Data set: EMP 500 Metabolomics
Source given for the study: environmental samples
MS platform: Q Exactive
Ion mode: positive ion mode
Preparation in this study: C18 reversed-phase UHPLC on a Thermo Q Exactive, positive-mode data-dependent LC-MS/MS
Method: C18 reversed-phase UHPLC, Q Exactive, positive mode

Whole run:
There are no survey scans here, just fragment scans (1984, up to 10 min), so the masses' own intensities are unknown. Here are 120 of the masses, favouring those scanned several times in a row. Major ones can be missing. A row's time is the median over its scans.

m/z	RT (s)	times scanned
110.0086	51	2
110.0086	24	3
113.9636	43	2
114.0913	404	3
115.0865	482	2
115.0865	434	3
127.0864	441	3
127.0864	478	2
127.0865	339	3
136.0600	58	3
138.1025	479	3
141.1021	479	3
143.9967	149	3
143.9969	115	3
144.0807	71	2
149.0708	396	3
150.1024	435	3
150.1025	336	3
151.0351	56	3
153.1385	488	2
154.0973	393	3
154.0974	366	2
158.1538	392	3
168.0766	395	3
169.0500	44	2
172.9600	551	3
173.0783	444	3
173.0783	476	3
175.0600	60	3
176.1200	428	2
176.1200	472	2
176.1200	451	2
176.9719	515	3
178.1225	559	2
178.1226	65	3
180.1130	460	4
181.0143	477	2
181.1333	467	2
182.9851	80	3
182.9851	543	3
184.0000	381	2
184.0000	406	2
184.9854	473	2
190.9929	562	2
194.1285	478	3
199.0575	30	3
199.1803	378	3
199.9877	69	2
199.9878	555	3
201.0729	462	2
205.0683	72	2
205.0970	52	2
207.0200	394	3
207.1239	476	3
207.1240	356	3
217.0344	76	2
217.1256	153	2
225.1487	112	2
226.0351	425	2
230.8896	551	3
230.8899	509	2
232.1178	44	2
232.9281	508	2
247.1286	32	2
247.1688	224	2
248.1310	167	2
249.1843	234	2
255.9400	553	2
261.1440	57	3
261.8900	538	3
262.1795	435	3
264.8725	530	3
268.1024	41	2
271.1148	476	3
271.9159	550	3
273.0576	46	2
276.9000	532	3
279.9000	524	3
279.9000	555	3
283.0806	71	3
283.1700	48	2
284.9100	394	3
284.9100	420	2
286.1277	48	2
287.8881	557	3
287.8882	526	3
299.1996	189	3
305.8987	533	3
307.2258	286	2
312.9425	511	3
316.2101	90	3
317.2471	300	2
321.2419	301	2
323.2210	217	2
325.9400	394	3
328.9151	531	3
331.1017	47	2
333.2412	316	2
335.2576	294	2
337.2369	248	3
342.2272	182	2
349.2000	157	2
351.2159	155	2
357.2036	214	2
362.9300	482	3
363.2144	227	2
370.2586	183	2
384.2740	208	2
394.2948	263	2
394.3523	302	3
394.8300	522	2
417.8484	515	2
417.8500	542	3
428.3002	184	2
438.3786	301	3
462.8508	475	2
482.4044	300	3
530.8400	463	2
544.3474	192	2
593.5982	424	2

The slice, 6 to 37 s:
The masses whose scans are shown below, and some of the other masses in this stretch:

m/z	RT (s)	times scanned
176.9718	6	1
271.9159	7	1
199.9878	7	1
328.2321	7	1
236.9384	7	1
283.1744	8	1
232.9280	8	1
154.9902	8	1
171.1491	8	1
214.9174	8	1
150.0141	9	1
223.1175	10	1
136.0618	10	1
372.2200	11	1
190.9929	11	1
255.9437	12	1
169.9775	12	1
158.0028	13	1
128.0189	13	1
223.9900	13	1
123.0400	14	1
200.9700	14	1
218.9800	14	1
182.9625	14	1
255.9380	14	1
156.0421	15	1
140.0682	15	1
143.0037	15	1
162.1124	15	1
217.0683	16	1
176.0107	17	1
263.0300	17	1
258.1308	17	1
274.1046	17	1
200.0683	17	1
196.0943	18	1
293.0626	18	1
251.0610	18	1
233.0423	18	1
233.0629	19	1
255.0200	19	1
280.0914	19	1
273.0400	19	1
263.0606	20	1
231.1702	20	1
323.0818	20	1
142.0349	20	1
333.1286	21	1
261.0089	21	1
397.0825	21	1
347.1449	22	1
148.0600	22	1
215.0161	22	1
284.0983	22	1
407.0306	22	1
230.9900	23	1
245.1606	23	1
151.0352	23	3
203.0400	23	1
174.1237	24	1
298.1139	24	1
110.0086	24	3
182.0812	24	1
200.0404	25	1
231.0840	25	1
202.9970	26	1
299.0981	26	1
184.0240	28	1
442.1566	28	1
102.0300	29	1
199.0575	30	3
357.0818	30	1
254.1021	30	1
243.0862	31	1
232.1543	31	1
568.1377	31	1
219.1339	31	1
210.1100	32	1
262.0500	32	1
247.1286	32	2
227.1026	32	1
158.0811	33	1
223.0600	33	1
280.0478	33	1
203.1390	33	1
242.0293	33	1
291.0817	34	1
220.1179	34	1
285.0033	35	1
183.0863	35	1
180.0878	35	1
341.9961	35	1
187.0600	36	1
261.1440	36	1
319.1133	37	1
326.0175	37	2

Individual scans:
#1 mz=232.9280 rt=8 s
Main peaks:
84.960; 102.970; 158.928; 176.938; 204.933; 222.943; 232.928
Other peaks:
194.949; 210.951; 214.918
Likely inorganic or metal-containing ion. Estimated probability 0.80.

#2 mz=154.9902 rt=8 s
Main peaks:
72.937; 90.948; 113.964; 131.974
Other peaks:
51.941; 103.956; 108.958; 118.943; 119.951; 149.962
Likely inorganic or metal-containing ion. Estimated probability 0.80.

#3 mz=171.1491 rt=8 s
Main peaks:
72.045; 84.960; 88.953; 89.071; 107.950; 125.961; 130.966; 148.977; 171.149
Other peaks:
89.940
Best ion formula, uncertain: C9H19N2O+. Some main peaks are unassigned, so the spectrum may be mixed.

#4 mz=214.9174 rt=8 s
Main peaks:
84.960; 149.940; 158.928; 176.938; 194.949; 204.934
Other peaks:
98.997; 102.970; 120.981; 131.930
Likely inorganic or metal-containing ion. Estimated probability 0.80.

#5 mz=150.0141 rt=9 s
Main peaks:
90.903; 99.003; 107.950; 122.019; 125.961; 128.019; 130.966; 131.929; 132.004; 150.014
Likely inorganic or metal-containing ion. A better scan would help confirm this. Estimated probability 0.78.

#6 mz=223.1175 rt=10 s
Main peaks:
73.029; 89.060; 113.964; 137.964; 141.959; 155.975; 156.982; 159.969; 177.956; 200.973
Likely formula C9H18O6 ([M+H]+, ion C9H19O6+). Some main peaks are unassigned, so the spectrum may be mixed.

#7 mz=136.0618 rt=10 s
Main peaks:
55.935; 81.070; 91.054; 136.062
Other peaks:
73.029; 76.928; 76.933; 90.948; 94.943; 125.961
Best ion formula, uncertain: C5H6N5+.

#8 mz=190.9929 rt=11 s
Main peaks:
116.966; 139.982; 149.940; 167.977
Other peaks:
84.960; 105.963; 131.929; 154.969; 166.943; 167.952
Likely inorganic or metal-containing ion. Estimated probability 0.80.

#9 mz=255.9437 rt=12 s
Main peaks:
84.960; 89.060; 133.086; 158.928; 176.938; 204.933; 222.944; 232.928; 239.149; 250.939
Likely inorganic or metal-containing ion. Estimated probability 0.80.

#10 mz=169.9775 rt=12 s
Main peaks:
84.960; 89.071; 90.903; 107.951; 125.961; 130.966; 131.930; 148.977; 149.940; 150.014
Likely inorganic or metal-containing ion. Estimated probability 0.80.

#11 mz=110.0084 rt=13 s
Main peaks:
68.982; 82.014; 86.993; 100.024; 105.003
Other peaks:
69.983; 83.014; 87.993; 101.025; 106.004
Likely magnesium adduct ion: MgC3H4NO2+. Estimated probability 0.96.

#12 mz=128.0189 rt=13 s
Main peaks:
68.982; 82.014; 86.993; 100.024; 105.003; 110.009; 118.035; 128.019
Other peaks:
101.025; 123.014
Likely magnesium adduct ion: MgC3H6NO3+. Estimated probability 0.73.

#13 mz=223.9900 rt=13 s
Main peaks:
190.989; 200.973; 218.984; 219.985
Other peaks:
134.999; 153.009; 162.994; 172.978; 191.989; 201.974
Likely metal adduct ion. Estimated probability 0.58.

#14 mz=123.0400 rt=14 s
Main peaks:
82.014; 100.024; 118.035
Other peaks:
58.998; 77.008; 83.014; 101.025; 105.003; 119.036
Likely magnesium adduct ion: MgC4H7N2O+. Estimated probability 0.89.

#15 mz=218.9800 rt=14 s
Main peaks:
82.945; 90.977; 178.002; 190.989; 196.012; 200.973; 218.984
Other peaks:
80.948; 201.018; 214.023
Likely inorganic or metal-containing ion. A better scan would help confirm this. Estimated probability 0.78.

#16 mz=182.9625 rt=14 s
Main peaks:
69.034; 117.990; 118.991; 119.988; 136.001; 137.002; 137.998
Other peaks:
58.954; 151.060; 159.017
Formula: undetermined. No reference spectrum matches.

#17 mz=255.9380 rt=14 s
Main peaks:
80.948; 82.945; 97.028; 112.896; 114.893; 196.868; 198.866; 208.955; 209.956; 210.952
Likely inorganic or metal-containing ion. Estimated probability 0.65.

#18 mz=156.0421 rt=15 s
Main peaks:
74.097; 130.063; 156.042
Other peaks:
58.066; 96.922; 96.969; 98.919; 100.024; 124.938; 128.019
Best ion formula, uncertain: C3H11NO4P+. A better scan would help confirm this.

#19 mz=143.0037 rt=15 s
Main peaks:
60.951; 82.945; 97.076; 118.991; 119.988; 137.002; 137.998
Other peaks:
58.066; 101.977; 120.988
Likely calcium adduct ion: CaC7H5N+. Estimated probability 0.60.

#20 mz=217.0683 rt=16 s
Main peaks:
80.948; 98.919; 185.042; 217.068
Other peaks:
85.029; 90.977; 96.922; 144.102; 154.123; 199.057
The ion is C7H14NaO6+. A better scan would help confirm this.

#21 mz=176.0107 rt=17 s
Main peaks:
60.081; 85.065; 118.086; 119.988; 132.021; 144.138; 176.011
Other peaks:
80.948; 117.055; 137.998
Best ion formula, uncertain: C7H7KNO2+. This ion alone may not settle the call.

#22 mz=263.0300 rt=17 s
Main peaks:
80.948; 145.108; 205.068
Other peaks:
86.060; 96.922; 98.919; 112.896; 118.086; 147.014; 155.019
Formula: undetermined. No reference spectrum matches.

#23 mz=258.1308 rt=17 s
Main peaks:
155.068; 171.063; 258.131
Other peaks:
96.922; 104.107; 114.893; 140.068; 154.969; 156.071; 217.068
Best ion formula, uncertain: C10H21NNaO5+. Estimated probability 0.63.
Annotated peaks:
  155.068 C6H12NaO3+ (loss of C4H9NO2)
  171.063 C6H12NaO4+ (loss of C4H9NO)
  258.131 C10H21NNaO5+ precursor

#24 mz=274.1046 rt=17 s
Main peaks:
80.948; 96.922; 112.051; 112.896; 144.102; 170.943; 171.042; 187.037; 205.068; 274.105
By mass alone: 144.102 C7H14NO2+, 112.051 C4H6N3O+. Formula: undetermined. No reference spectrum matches.

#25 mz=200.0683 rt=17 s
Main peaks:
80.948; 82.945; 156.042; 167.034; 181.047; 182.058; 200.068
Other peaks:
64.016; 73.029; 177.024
Neutral losses: H2O to 182.058. By mass alone: 73.029 C3H5O2+. Candidate ion formulas, none certain: C5H15NO5P+, score 0.14. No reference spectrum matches.

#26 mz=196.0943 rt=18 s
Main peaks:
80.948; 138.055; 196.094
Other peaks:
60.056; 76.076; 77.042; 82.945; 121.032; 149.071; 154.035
The ion is C8H15NNaO3+. This ion alone may not settle the call.

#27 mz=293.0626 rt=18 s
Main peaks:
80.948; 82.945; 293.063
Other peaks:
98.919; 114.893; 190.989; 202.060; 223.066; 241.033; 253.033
Best ion formula, uncertain: C12H14NaO7+. This ion alone may not settle the call.

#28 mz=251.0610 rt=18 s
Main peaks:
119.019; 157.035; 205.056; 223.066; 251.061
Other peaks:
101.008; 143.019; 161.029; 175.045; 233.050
Neutral losses: H2O to 233.050, CO to 223.066, CH2O2 to 205.056, C5H8O4 to 119.019. Formula: undetermined. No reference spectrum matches.

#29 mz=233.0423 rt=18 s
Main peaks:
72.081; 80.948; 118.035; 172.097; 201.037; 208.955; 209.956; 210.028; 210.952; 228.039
By mass alone: 72.081 C4H10N+. Formula: undetermined. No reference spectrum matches.

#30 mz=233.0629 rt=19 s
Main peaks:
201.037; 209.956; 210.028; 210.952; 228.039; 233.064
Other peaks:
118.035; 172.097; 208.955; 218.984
Best ion formula, uncertain: C7H14NaO7+. This ion alone may not settle the call.

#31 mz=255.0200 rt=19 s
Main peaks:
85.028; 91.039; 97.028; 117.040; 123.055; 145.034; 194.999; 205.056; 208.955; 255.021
Neutral losses: C2H4O2 to 194.999. By mass alone: 123.055 C6H7N2O+. Formula: undetermined. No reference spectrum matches.

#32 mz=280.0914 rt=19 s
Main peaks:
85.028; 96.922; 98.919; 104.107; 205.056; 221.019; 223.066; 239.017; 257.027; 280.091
Tentatively Glycero-3-phosphocholine, C[N+](C)(C)CCOP(=O)([O-])OCC(O)CO (C8H20NO6P, [M+Na]+).

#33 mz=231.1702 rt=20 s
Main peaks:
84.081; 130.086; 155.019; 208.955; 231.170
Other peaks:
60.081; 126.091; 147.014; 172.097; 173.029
The ion is C11H23N2O3+. Estimated probability 0.92.
Annotated peaks:
  60.081 C3H10N+ (loss of C8H13NO3)
  84.081 C5H10N+ (loss of C6H13NO3)
  126.091 C7H12NO+ (loss of C4H11NO2)
  130.086 C6H12NO2+ (loss of C5H11NO)
  172.097 C8H14NO3+ (loss of C3H9N)
  231.170 C11H23N2O3+ precursor

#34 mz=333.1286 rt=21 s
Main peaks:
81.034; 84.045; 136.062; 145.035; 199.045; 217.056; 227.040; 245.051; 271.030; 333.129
By mass alone: 84.045 C4H6NO+, 81.034 C5H5O+. Commonly read as 84.045 (glutamate or glutamine fragment), though other structures fit. Formula: undetermined. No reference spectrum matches.

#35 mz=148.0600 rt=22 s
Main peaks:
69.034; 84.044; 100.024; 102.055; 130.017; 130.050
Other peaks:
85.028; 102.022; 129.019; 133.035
Likely formula C5H9NO4 ([M+H]+, ion C5H10NO4+). Estimated probability 0.90.
Annotated peaks:
  69.034 C4H5O+ (loss of CH5NO3)
  84.044 C4H6NO+ (loss of CH2O2 + H2O)
  85.028 C4H5O2+ (loss of CH5NO2)
  102.055 C4H8NO2+ (loss of CH2O2)
  130.050 C5H8NO3+ (loss of H2O)
Structure candidates for C5H9NO4 [M+H]+, most likely first:
  glutamic acid, NC(CCC(=O)O)C(=O)O: 26%
  threo-beta-Methylaspartic acid, CC(C(=O)O)C(N)C(=O)O: 15%
  4-Hydroxyglutamate semialdehyde, NC(CC(O)C=O)C(=O)O: 9%
  none of these: 50%

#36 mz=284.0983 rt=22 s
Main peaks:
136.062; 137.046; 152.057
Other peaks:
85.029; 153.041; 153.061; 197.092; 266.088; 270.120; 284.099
The ion is C10H14N5O5+. Estimated probability 0.99.
Annotated peaks:
  136.062 C5H6N5+ (loss of C5H8O5)
  137.046 C5H5N4O+ (loss of C5H9NO4)
  152.057 C5H6N5O+ (loss of C5H8O4)
  284.099 C10H14N5O5+ precursor

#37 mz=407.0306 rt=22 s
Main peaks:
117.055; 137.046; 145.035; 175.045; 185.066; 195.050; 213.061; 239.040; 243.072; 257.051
By mass alone: 137.046 C5H5N4O+, 117.055 C5H9O3+. Formula: undetermined. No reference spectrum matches.

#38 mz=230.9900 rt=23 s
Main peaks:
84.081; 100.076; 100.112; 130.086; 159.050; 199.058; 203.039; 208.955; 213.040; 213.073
Formula: undetermined. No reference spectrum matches.

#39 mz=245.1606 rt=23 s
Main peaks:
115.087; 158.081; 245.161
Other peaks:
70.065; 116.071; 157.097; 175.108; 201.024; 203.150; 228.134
Likely formula C10H20N4O3 ([M+H]+, ion C10H21N4O3+). Estimated probability 0.95. Likely class: Carboxylic acids and derivatives.
Annotated peaks:
  70.065 C4H8N+ (loss of C6H13N3O3)
  115.087 C5H11N2O+ (loss of C5H10N2O2)
  116.071 C5H10NO2+ (loss of C5H11N3O)
  157.097 C7H13N2O2+ (loss of C3H8N2O)
  158.081 C7H12NO3+ (loss of C3H9N3)
  175.108 C7H15N2O3+ (loss of C3H6N2)
  203.150 C8H19N4O2+ (loss of C2H2O)
  228.134 C10H18N3O3+ (loss of NH3)
  245.161 C10H21N4O3+ precursor
Structure candidates for C10H20N4O3 [M+H]+, most likely first:
  CC(=O)NC(CCCNC(=N)N(C)C)C(=O)O (in silico): 10%
  CN=C(NC)NCCCC(NC(C)=O)C(=O)O (in silico): 4%
  none of these: 86%

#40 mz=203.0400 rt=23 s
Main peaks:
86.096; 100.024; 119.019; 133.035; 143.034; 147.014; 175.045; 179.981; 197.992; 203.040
Neutral losses: CO to 175.045. Formula: undetermined. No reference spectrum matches.

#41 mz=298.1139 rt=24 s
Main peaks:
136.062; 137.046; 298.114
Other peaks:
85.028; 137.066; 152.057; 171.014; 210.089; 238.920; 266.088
The ion is C11H16N5O5+. Estimated probability 1.00.
Annotated peaks:
  136.062 C5H6N5+ (loss of C6H10O5)
  137.046 C5H5N4O+ (loss of C6H11NO4)
  298.114 C11H16N5O5+ precursor

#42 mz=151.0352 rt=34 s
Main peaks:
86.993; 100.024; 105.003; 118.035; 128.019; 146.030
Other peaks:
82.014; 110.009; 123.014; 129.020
Likely magnesium adduct ion: MgC5H7N2O2+. Estimated probability 0.79.

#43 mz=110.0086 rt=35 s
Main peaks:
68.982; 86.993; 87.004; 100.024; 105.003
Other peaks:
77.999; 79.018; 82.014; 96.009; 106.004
Likely magnesium adduct ion: MgC3H4NO2+. Estimated probability 0.88.

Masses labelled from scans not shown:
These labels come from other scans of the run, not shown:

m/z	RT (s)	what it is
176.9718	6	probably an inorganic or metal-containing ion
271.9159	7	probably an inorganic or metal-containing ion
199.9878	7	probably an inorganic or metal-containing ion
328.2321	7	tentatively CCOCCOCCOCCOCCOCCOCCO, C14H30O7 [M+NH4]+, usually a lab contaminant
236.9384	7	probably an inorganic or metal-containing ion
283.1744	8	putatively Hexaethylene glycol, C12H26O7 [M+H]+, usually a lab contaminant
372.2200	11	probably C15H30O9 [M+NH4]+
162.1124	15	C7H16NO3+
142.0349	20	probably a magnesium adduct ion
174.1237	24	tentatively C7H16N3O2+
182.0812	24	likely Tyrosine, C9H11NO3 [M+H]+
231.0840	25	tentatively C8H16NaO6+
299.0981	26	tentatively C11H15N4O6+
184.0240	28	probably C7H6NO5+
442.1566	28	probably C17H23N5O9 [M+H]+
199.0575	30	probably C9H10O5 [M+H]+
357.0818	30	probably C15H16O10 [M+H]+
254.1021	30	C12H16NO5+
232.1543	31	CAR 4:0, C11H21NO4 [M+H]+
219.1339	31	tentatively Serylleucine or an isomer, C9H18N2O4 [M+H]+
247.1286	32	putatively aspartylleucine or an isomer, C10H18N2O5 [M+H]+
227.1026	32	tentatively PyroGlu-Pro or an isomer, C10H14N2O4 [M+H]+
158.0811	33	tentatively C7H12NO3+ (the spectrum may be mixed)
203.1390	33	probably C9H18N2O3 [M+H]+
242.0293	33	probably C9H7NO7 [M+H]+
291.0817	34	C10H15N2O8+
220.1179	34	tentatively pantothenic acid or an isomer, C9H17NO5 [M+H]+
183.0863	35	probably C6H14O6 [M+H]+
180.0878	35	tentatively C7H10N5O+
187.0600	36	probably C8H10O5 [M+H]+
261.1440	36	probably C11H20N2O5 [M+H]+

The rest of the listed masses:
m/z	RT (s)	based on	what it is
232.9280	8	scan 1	probably an inorganic or metal-containing ion
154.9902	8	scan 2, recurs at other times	probably an inorganic or metal-containing ion (perhaps background, or a peak's tail)
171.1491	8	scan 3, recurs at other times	tentatively C9H19N2O+ (the spectrum may be mixed) (perhaps background, or a peak's tail)
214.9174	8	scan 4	probably an inorganic or metal-containing ion
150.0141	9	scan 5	probably an inorganic or metal-containing ion
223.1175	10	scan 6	probably C9H18O6 [M+H]+ (the spectrum may be mixed)
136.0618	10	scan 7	tentatively C5H6N5+
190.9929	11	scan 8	probably an inorganic or metal-containing ion
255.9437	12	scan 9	probably an inorganic or metal-containing ion
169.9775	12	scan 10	probably an inorganic or metal-containing ion
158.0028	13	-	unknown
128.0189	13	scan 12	probably a magnesium adduct ion
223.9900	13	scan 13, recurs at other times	probably a metal adduct ion (perhaps background, or a peak's tail)
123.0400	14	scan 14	probably a magnesium adduct ion
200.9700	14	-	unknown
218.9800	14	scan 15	probably an inorganic or metal-containing ion
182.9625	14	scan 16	unknown
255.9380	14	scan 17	probably an inorganic or metal-containing ion
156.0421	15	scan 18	tentatively C3H11NO4P+
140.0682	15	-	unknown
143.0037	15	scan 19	probably a calcium adduct ion
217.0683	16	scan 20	probably C7H14NaO6+
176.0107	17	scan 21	tentatively C7H7KNO2+
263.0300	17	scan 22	unknown
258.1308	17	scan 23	tentatively C10H21NNaO5+
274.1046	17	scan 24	unknown
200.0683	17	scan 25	unknown
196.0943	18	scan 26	probably C8H15NNaO3+
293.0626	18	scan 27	tentatively C12H14NaO7+
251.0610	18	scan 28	unknown
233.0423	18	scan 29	unknown
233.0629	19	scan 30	tentatively C7H14NaO7+
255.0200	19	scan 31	unknown
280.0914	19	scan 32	tentatively Glycero-3-phosphocholine, C8H20NO6P [M+Na]+
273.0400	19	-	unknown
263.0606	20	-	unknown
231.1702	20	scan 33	C11H23N2O3+
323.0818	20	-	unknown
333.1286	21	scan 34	unknown
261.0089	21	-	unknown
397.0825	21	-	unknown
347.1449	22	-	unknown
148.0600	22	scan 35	probably C5H9NO4 [M+H]+
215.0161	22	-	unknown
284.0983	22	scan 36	C10H14N5O5+
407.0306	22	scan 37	unknown
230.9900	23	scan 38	unknown
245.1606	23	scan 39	probably C10H20N4O3 [M+H]+
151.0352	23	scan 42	probably a magnesium adduct ion
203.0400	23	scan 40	unknown
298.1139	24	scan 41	C11H16N5O5+
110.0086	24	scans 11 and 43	probably a magnesium adduct ion
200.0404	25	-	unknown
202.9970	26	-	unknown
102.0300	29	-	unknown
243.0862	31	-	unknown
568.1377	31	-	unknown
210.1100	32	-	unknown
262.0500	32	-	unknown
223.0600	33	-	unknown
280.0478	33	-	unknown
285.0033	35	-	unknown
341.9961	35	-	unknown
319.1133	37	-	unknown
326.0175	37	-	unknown